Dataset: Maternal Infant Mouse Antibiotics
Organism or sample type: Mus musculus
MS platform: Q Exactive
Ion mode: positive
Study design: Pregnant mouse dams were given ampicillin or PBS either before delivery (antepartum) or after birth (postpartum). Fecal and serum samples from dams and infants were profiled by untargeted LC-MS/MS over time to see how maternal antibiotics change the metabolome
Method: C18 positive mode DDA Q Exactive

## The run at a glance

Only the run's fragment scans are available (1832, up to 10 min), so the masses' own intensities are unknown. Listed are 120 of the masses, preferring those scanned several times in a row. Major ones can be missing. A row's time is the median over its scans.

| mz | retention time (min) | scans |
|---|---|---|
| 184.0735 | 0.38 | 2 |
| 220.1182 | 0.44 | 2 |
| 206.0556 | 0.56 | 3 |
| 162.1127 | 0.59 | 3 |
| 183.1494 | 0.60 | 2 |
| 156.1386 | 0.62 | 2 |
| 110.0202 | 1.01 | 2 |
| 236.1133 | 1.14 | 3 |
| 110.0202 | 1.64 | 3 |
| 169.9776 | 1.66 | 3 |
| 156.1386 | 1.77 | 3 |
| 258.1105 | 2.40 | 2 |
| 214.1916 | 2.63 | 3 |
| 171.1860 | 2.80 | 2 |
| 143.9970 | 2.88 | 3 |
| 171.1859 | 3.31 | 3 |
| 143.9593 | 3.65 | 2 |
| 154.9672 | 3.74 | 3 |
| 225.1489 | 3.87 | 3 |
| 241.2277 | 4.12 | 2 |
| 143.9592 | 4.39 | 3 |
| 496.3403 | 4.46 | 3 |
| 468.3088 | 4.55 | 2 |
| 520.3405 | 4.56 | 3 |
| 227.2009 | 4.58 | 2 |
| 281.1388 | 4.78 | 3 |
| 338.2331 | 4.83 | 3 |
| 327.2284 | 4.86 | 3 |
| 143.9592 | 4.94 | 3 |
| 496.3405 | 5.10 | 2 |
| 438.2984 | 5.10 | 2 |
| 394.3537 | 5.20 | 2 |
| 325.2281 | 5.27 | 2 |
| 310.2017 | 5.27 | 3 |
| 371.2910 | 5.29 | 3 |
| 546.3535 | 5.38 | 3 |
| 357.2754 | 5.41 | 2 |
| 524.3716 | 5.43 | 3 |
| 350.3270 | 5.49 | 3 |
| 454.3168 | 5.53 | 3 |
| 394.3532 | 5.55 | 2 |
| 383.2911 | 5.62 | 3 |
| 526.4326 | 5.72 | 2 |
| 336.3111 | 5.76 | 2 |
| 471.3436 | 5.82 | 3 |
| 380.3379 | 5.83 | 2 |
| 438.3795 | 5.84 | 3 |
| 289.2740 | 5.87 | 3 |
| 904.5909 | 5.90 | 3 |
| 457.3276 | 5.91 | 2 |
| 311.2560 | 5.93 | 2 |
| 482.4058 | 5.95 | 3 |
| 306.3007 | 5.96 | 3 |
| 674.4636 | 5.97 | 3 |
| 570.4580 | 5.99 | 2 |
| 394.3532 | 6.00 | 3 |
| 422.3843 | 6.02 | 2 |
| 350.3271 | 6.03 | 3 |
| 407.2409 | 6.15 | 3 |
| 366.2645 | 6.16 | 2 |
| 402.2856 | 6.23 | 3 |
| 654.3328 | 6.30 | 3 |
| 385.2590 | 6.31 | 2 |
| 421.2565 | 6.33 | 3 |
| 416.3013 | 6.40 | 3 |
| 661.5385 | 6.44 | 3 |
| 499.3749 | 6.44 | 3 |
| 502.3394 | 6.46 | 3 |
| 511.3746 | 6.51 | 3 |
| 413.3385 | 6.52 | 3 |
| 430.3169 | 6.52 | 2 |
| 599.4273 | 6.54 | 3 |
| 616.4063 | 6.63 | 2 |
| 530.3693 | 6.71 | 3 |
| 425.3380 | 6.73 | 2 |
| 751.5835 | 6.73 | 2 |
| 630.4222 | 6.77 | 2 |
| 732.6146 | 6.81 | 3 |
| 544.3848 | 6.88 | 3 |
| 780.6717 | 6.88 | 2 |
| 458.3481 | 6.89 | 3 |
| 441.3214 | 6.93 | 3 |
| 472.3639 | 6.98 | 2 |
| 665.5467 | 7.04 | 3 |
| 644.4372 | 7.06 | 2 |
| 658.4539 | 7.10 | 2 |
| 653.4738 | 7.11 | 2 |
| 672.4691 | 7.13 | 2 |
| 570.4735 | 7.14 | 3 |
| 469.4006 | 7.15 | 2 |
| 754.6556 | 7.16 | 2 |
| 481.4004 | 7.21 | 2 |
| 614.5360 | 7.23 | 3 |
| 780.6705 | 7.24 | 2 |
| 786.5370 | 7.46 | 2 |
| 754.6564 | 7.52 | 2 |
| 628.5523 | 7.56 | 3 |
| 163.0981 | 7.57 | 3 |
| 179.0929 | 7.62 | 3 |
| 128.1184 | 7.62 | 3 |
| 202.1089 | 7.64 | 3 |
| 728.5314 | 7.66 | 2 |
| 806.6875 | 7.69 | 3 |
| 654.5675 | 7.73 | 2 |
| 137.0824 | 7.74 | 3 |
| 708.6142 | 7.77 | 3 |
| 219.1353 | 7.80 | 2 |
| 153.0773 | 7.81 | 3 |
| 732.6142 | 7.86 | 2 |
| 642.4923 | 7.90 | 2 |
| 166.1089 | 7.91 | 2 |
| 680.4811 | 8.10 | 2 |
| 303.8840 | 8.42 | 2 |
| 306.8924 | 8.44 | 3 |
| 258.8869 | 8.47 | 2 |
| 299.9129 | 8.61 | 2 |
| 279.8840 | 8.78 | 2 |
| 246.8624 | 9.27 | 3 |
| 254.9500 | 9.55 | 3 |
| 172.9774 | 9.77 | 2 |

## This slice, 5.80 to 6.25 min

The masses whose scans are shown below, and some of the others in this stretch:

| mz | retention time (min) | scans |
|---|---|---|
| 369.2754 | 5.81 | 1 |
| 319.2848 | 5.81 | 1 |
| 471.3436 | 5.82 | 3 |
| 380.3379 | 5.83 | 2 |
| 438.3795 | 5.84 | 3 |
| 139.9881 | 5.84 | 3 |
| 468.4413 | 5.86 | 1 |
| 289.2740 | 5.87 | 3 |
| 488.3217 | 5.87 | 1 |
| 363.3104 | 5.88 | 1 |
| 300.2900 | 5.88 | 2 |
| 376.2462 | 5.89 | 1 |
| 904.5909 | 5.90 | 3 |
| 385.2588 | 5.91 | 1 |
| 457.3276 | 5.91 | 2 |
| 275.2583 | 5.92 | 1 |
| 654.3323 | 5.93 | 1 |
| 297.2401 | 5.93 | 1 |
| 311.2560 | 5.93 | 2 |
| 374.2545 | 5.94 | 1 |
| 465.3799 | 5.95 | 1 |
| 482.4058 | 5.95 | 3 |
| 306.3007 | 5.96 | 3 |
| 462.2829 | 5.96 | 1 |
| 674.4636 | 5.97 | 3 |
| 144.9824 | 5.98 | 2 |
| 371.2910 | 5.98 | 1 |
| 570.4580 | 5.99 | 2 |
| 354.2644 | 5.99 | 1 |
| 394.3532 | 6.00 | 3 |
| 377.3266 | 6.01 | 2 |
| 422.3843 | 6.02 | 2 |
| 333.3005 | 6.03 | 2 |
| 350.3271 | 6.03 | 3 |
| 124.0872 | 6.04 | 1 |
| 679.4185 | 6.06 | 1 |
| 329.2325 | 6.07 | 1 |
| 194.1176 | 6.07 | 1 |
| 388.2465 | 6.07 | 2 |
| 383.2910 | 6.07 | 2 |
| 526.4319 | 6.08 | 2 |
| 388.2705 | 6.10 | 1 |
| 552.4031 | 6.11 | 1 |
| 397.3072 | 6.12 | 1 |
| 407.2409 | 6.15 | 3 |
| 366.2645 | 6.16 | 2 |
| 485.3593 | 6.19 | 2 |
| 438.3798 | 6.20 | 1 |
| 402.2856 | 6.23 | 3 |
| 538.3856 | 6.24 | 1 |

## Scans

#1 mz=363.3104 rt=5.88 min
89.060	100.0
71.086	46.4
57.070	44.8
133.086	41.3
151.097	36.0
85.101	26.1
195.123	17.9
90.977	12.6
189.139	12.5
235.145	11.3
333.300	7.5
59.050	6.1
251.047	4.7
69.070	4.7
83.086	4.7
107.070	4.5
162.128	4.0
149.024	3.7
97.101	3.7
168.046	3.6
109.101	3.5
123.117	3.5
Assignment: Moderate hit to 3,6,9,12-Tetraoxatetracosan-1-ol, CCCCCCCCCCCCOCCOCCOCCOCCO; C20H42O5 as [M+H]+. The formula is firmer than the structure. The spectrum does not place double bonds or branches.
Assigned peaks: 57.070 = C4H9+ | 69.070 = C5H9+ | 71.086 = C5H11+ | 83.086 = C6H11+ | 85.101 = C6H13+ | 97.101 = C7H13+ | 107.070 = C4H11O3+ | 151.097 = C6H15O4+ | 195.123 = C8H19O5+ (C12H24 lost)

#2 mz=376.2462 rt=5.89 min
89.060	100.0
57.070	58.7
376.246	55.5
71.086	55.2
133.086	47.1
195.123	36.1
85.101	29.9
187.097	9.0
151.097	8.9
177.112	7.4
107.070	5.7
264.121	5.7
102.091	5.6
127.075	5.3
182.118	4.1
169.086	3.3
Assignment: Likely formula C20H35NO4 ([M+Na]+, ion C20H35NNaO4+).
Assigned peaks: 57.070 = C4H9+ | 71.086 = C5H11+ | 85.101 = C6H13+ | 102.091 = C5H12NO+ | 107.070 = C4H11O3+ | 127.075 = C7H11O2+ | 151.097 = C6H15O4+ | 182.118 = C10H16NO2+ (C10H19NaO2 lost) | 187.097 = C9H15O4+ (C11H20NNa lost) | 264.121 = C12H19NNaO4+ (C8H16 lost) | 376.246 = precursor

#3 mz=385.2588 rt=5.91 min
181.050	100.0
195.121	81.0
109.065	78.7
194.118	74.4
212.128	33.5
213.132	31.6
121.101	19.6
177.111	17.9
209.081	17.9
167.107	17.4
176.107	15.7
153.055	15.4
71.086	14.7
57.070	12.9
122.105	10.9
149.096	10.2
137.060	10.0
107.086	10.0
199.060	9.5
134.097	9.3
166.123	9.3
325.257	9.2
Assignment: Tentative composition C21H37O6+.
Assigned peaks: 57.070 = C4H9+ | 71.086 = C5H11+ | 107.086 = C8H11+ | 109.065 = C7H9O+ | 121.101 = C9H13+ | 137.060 = C8H9O2+ | 149.096 = C10H13O+ | 153.055 = C8H9O3+ | 167.107 = C10H15O2+ | 181.050 = C9H9O4+ | 199.060 = C9H11O5+ (C12H26O lost) | 209.081 = C11H13O4+

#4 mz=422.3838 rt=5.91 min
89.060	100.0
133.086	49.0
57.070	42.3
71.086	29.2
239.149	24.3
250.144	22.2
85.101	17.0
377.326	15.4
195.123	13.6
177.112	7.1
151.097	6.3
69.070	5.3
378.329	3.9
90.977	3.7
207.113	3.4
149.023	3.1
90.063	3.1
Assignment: Tentatively 2-[2-[2-(2-pentadecoxyethoxy)ethoxy]ethoxy]ethanol, CCCCCCCCCCCCCCCOCCOCCOCCOCCO or a related isomer (C23H48O5, [M+NH4]+). Likely class: Organooxygen compounds.
Assigned peaks: 57.070 = C4H9+ | 69.070 = C5H9+ | 71.086 = C5H11+ | 85.101 = C6H13+ | 151.097 = C6H15O4+ | 195.123 = C8H19O5+ | 377.326 = C21H45O5+ (C2H7N lost)

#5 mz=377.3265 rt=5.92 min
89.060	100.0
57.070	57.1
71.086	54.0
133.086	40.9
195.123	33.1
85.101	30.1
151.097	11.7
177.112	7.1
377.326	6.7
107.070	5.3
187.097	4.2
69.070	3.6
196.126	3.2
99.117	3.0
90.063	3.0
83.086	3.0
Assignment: Tentatively 2-[2-[2-(2-tridecoxyethoxy)ethoxy]ethoxy]ethanol, CCCCCCCCCCCCCOCCOCCOCCOCCO or a related isomer (C21H44O5, [M+H]+).
Assigned peaks: 57.070 = C4H9+ | 71.086 = C5H11+ | 85.101 = C6H13+ | 107.070 = C4H11O3+ | 151.097 = C6H15O4+ | 195.123 = C8H19O5+ (C13H26 lost) | 377.326 = precursor

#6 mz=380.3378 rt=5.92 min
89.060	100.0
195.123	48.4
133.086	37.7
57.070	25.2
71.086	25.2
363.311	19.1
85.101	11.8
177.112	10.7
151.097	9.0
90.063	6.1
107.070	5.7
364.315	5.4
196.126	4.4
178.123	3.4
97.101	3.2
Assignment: Appears at about the same time as scan 1, and the two masses fit one molecule, C20H42O5, as [M+H]+ there and [M+NH4]+ here. [M+NH4]+ of C20H42O5; probably 3,6,9,12-Tetraoxatetracosan-1-ol, CCCCCCCCCCCCOCCOCCOCCOCCO or a near isomer. Likely class: Organooxygen compounds.
Assigned peaks: 57.070 = C4H9+ | 71.086 = C5H11+ | 85.101 = C6H13+ | 107.070 = C4H11O3+ | 151.097 = C6H15O4+ | 195.123 = C8H19O5+ (C12H27N lost) | 363.311 = C20H43O5+ (NH3 lost)

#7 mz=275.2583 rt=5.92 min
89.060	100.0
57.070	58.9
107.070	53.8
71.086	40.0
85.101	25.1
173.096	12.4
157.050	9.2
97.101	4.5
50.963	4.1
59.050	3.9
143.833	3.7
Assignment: [M+H]+ of C16H34O3; probably 2-(2-dodecoxyethoxy)ethanol, CCCCCCCCCCCCOCCOCCO or a near isomer. Likely class: Organooxygen compounds.
Assigned peaks: 57.070 = C4H9+ | 71.086 = C5H11+ | 85.101 = C6H13+ (C10H22O3 lost) | 97.101 = C7H13+ | 107.070 = C4H11O3+ (C12H24 lost)

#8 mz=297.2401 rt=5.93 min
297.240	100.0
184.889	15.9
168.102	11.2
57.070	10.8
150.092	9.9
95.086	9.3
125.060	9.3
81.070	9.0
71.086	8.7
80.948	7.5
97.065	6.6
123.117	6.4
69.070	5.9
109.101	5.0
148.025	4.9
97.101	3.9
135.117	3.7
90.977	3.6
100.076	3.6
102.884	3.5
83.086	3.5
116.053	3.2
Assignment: Elutes with scan 7, and together they fit one molecule, C16H34O3, as [M+H]+ there and [M+Na]+ here. So this ion is probably C16H34NaO3+.

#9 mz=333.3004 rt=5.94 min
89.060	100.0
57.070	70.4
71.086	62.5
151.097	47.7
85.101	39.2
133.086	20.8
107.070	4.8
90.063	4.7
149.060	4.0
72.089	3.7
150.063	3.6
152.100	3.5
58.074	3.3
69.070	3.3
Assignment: Tentatively 2-[2-(2-tridecoxyethoxy)ethoxy]ethanol, CCCCCCCCCCCCCOCCOCCOCCO or a related isomer (C19H40O4, [M+H]+).
Assigned peaks: 57.070 = C4H9+ | 71.086 = C5H11+ | 85.101 = C6H13+ | 107.070 = C4H11O3+ | 151.097 = C6H15O4+ (C13H26 lost)

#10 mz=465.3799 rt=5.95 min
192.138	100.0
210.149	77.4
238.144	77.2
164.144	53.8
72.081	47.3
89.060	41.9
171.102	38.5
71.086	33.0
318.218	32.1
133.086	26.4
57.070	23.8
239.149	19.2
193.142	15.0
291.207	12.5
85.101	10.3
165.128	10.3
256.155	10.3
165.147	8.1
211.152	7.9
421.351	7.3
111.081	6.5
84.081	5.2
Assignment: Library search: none. No confident formula. Low-mass fragments fit 171.102 C9H15O3+, 165.128 C11H17O+, 164.144 C11H18N+, 133.086 C6H13O3+, 111.081 C7H11O+, 89.060 C4H9O2+, 85.101 C6H13+, 84.081 C5H10N+, 72.081 C4H10N+, 71.086 C5H11+, 57.070 C4H9+. Possible markers: 133.086 (polyethylene glycol unit), 89.060 (polyethylene glycol unit).

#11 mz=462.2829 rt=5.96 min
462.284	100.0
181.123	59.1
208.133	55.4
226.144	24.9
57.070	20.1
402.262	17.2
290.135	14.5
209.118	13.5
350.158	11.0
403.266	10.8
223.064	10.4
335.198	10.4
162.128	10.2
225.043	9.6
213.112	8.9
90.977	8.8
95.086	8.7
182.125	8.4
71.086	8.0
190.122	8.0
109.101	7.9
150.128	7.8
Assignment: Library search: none. No confident formula. Precursor loses C2H4O2 to 402.262. Low-mass fragments fit 162.128 C11H16N+, 150.128 C10H16N+, 109.101 C8H13+, 95.086 C7H11+, 71.086 C5H11+, 57.070 C4H9+.

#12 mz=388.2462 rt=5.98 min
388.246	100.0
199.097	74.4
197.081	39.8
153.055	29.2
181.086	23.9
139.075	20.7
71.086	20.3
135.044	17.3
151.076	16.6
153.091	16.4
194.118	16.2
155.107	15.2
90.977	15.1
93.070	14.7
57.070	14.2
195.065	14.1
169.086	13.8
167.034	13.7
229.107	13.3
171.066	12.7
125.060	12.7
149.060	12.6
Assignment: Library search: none. No confident formula. Low-mass fragments fit 171.066 C8H11O4+, 169.086 C9H13O3+, 155.107 C9H15O2+, 153.091 C9H13O2+, 153.055 C8H9O3+, 151.076 C9H11O2+, 125.060 C7H9O2+, 93.070 C7H9+, 71.086 C5H11+, 57.070 C4H9+.

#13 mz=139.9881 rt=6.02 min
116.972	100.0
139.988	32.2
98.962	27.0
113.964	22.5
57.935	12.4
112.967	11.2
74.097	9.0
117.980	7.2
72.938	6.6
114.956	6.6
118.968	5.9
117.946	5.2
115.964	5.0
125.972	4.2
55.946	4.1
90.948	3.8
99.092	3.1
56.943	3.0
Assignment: Reads as inorganic or metal-containing ion.

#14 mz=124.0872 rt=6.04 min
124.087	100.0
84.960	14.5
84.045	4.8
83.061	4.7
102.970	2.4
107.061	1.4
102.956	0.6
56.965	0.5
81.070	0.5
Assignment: Tentative composition C6H10N3+. This spectrum alone may not be enough to confirm it.

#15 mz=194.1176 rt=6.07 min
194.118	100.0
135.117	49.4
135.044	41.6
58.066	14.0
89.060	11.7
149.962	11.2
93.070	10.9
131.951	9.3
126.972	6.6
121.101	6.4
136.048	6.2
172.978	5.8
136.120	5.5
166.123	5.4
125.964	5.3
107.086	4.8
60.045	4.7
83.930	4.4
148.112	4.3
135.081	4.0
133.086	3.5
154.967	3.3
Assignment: Tentative composition C11H16NO2+.
Assigned peaks: 58.066 = C3H8N+ (C8H8O2 lost) | 60.045 = C2H6NO+ (C9H10O lost) | 93.070 = C7H9+ (C4H7NO2 lost) | 107.086 = C8H11+ (C3H5NO2 lost) | 121.101 = C9H13+ (C2H3NO2 lost) | 135.044 = C8H7O2+ (C3H9N lost) | 135.081 = C9H11O+ (C2H5NO lost) | 135.117 = C10H15+ (CHNO2 lost) | 148.112 = C10H14N+ (CH2O2 lost) | 166.123 = C10H16NO+ (CO lost) | 194.118 = precursor

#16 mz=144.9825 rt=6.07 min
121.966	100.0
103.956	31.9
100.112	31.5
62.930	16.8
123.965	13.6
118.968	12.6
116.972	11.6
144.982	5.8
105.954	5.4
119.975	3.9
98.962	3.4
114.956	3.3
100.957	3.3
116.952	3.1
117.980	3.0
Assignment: Reads as inorganic or metal-containing ion.

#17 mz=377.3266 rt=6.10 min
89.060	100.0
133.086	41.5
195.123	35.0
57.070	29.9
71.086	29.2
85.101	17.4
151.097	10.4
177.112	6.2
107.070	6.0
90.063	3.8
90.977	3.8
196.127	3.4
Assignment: Tentatively 2-[2-[2-(2-tridecoxyethoxy)ethoxy]ethoxy]ethanol, CCCCCCCCCCCCCOCCOCCOCCOCCO or a related isomer (C21H44O5, [M+H]+). Likely class: Organooxygen compounds.
Assigned peaks: 57.070 = C4H9+ | 71.086 = C5H11+ | 85.101 = C6H13+ | 107.070 = C4H11O3+ | 151.097 = C6H15O4+ | 195.123 = C8H19O5+ (C13H26 lost)

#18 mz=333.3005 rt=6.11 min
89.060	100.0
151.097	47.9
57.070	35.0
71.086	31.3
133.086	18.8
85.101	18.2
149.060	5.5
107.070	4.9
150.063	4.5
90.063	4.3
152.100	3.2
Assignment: Tentatively 2-[2-(2-tridecoxyethoxy)ethoxy]ethanol, CCCCCCCCCCCCCOCCOCCOCCO or a related isomer (C19H40O4, [M+H]+). Likely class: Organooxygen compounds.
Assigned peaks: 57.070 = C4H9+ | 71.086 = C5H11+ | 85.101 = C6H13+ | 107.070 = C4H11O3+ | 151.097 = C6H15O4+ (C13H26 lost)

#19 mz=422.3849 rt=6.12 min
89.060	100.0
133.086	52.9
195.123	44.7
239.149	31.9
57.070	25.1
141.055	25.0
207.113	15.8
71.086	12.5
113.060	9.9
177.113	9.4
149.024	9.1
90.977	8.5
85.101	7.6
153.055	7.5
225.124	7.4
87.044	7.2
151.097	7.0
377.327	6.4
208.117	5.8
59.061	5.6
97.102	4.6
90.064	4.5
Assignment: Likely formula C23H48O5 ([M+NH4]+, ion C23H52NO5+). A better scan would help confirm this.
Chance of each structure for C23H48O5 [M+NH4]+: 39% 2-[2-[2-(2-pentadecoxyethoxy)ethoxy]ethoxy]ethanol, CCCCCCCCCCCCCCCOCCOCCOCCOCCO | 61% not listed
Assigned peaks: 57.070 = C4H9+ | 71.086 = C5H11+ | 85.101 = C6H13+ | 87.044 = C4H7O2+ | 97.102 = C7H13+ | 113.060 = C6H9O2+ | 151.097 = C6H15O4+ | 195.123 = C8H19O5+ | 377.327 = C21H45O5+ (C2H7N lost)

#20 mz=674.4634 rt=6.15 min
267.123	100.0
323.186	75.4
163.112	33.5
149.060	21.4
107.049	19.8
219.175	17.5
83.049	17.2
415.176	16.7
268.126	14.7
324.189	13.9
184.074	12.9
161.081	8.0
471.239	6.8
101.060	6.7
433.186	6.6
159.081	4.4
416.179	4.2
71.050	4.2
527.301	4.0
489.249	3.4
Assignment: Likely CC(C)(C)c1cc(CCC(=O)OCC(CO)(CO)COC(=O)CCc2cc(C(C)(C)C)c(O)c(C(C)(C)C)c2)cc(C(C)(C)C)c1O (C39H60O8, [M+NH4]+). Likely class: Benzene and substituted derivatives.
Chance of each structure for C39H60O8 [M+NH4]+: 75% CC(C)(C)c1cc(CCC(=O)OCC(CO)(CO)COC(=O)CCc2cc(C(C)(C)C)c(O)c(C(C)(C)C)c2)cc(C(C)(C)C)c1O | 25% not listed
Assigned peaks: 71.050 = C4H7O+ | 83.049 = C5H7O+ | 101.060 = C5H9O2+ | 107.049 = C7H7O+ hydroxybenzyl | 149.060 = C9H9O2+ | 159.081 = C11H11O+ | 161.081 = C7H13O4+ | 163.112 = C11H15O+ | 219.175 = C15H23O+ from *Cc1cc(C(C)(C)C)c(O)c(C(C)(C)C)c1 | 267.123 = C14H19O5+ | 323.186 = C18H27O5+ | 433.186 = C23H29O8+

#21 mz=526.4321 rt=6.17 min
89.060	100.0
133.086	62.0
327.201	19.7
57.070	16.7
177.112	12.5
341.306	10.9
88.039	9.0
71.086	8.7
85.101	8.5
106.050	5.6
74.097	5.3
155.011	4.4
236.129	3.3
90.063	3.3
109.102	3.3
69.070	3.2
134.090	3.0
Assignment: Tentative composition C27H60NO8+.
Chance of each structure for C27H56O8 [M+NH4]+: 24% CCCCCCCCCCCCCOCCOCCOCCOCCOCCOCCOCCO | 3% CC(C)CCCCCCCCCCOCCOCCOCCOCCOCCOCCOCCO | 3% CCCCCCCCCCCC(C)OCCOCCOCCOCCOCCOCCOCCO (in silico) | 70% not listed
Assigned peaks: 57.070 = C4H9+ | 71.086 = C5H11+ | 85.101 = C6H13+ | 327.201 = C14H31O8+ (C13H29N lost)

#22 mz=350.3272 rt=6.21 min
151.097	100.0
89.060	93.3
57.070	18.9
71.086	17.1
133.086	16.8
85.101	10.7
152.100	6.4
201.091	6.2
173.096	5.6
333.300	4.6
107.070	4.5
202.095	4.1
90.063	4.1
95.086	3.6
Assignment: This mass peaks at the same time as that of scan 9, and the two masses fit one molecule, C19H40O4, as [M+H]+ there and [M+NH4]+ here. Tentatively 2-[2-(2-tridecoxyethoxy)ethoxy]ethanol, CCCCCCCCCCCCCOCCOCCOCCO or a related isomer (C19H40O4, [M+NH4]+). Likely class: Organooxygen compounds.
Assigned peaks: 57.070 = C4H9+ | 71.086 = C5H11+ | 85.101 = C6H13+ | 107.070 = C4H11O3+ | 151.097 = C6H15O4+ (C13H29N lost) | 333.300 = C19H41O4+ (NH3 lost)

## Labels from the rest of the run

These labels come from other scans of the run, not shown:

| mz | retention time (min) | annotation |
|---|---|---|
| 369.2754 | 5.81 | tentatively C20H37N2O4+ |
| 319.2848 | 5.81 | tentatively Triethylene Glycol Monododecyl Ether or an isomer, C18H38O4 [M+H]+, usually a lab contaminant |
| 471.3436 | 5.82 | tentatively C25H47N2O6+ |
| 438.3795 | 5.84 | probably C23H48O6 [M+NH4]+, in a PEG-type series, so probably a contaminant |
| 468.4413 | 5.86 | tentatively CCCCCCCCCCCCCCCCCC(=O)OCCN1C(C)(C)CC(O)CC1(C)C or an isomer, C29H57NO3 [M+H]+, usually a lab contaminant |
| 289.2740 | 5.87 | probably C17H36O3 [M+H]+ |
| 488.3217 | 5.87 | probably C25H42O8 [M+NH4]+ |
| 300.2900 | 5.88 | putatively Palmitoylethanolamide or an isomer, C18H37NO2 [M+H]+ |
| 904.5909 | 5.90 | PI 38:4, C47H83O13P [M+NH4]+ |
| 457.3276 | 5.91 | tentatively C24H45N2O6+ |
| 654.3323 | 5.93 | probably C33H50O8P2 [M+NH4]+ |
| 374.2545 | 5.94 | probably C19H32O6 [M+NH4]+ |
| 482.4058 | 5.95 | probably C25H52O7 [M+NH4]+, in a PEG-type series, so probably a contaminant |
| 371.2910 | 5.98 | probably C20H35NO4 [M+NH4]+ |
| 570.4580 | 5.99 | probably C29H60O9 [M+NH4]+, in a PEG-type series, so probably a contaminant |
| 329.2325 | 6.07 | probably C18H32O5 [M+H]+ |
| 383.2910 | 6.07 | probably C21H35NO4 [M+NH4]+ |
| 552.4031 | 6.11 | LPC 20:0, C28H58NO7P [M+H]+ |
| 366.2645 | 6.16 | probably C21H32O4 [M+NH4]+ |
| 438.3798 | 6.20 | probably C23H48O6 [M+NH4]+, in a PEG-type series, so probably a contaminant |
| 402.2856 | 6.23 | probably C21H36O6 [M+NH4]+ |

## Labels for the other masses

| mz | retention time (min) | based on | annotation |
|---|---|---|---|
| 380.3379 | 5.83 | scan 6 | likely 3,6,9,12-Tetraoxatetracosan-1-ol or an isomer, C20H42O5 [M+NH4]+, usually a lab contaminant |
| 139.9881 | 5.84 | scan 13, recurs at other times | probably an inorganic or metal-containing ion (perhaps background, or a peak's tail) |
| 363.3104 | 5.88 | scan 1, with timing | probably [M+H]+ of the molecule that gives 380.3379 (likely 3,6,9,12-Tetraoxatetracosan-1-ol or an isomer), usually a lab contaminant |
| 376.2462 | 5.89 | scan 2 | probably C20H35NO4 [M+Na]+ |
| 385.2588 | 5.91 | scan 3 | tentatively C21H37O6+ |
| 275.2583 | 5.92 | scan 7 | likely 2-(2-dodecoxyethoxy)ethanol or an isomer, C16H34O3 [M+H]+, usually a lab contaminant |
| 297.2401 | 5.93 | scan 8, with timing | probably [M+Na]+ of the molecule that gives 275.2583 (likely 2-(2-dodecoxyethoxy)ethanol or an isomer), usually a lab contaminant |
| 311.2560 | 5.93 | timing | probably [M+Na]+ of the molecule that gives 289.2740 (C17H36O3) |
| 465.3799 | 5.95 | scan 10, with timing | probably [M+H]+ of the molecule that gives 482.4058 (C25H52O7), in a PEG-type series, so probably a contaminant |
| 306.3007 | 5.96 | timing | probably [M+NH4]+ of the molecule that gives 289.2740 (C17H36O3) |
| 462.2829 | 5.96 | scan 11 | no label |
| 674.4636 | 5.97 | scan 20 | likely CC(C)(C)c1cc(CCC(=O)OCC(CO)(CO)COC(=O)CCc2cc(C(C)(C)C)c(O)c(C(C)(C)C)c2)cc(C(C)(C)C)c1O, C39H60O8 [M+NH4]+, usually a lab contaminant |
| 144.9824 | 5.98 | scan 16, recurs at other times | probably an inorganic or metal-containing ion (perhaps background, or a peak's tail) |
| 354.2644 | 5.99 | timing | probably [M+H]+ of the molecule that gives 371.2910 (C20H35NO4) |
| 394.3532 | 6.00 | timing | probably [M+NH4]+ of the molecule that gives 377.3266 (C21H44O5), usually a lab contaminant |
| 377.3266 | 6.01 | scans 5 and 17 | tentatively 2-[2-[2-(2-tridecoxyethoxy)ethoxy]ethoxy]ethanol or an isomer, C21H44O5 [M+H]+, usually a lab contaminant |
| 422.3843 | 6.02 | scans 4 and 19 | tentatively 2-[2-[2-(2-pentadecoxyethoxy)ethoxy]ethoxy]ethanol or an isomer, C23H48O5 [M+NH4]+, usually a lab contaminant |
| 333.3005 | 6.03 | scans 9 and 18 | tentatively 2-[2-(2-tridecoxyethoxy)ethoxy]ethanol or an isomer, C19H40O4 [M+H]+, usually a lab contaminant |
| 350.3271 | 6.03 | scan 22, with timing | probably [M+NH4]+ of the molecule that gives 333.3005 (tentatively 2-[2-(2-tridecoxyethoxy)ethoxy]ethanol or an isomer), usually a lab contaminant |
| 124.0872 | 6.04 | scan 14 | tentatively C6H10N3+ |
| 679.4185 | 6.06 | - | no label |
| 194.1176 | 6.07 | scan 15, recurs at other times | tentatively C11H16NO2+ (perhaps background, or a peak's tail) |
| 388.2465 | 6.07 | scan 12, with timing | probably [M+Na]+ of the molecule that gives 383.2910 (C21H35NO4) |
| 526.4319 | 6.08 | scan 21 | tentatively C27H60NO8+, in a PEG-type series, so probably a contaminant |
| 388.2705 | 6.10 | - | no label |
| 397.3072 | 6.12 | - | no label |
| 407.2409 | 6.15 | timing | probably [M+Na]+ of the molecule that gives 402.2856 (C21H36O6) |
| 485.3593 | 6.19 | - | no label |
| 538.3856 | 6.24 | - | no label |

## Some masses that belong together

- At 5.83 min, 2 masses probably come from one molecule, likely 3,6,9,12-Tetraoxatetracosan-1-ol or an isomer (C20H42O5), usually a lab contaminant: 380.3379 [M+NH4]+ and 363.3104 [M+H]+.
- At 5.87 min, 3 masses probably come from one molecule, C17H36O3: 289.2740 [M+H]+, 311.2560 [M+Na]+ and 306.3007 [M+NH4]+.
- At 5.92 min, 2 masses probably come from one molecule, likely 2-(2-dodecoxyethoxy)ethanol or an isomer (C16H34O3), usually a lab contaminant: 275.2583 [M+H]+ and 297.2401 [M+Na]+.
- At 5.95 min, 2 masses probably come from one molecule, C25H52O7, in a PEG-type series, so probably a contaminant: 482.4058 [M+NH4]+ and 465.3799 [M+H]+.
- At 5.98 min, 2 masses probably come from one molecule, C20H35NO4: 371.2910 [M+NH4]+ and 354.2644 [M+H]+.
- At 6.01 min, 2 masses probably come from one molecule, tentatively 2-[2-[2-(2-tridecoxyethoxy)ethoxy]ethoxy]ethanol or an isomer (C21H44O5), usually a lab contaminant: 377.3266 [M+H]+ and 394.3532 [M+NH4]+.
- At 6.03 min, 2 masses probably come from one molecule, tentatively 2-[2-(2-tridecoxyethoxy)ethoxy]ethanol or an isomer (C19H40O4), usually a lab contaminant: 333.3005 [M+H]+ and 350.3271 [M+NH4]+.
- At 6.07 min, 2 masses probably come from one molecule, C21H35NO4: 383.2910 [M+NH4]+ and 388.2465 [M+Na]+.
- At 6.23 min, 2 masses probably come from one molecule, C21H36O6: 402.2856 [M+NH4]+ and 407.2409 [M+Na]+.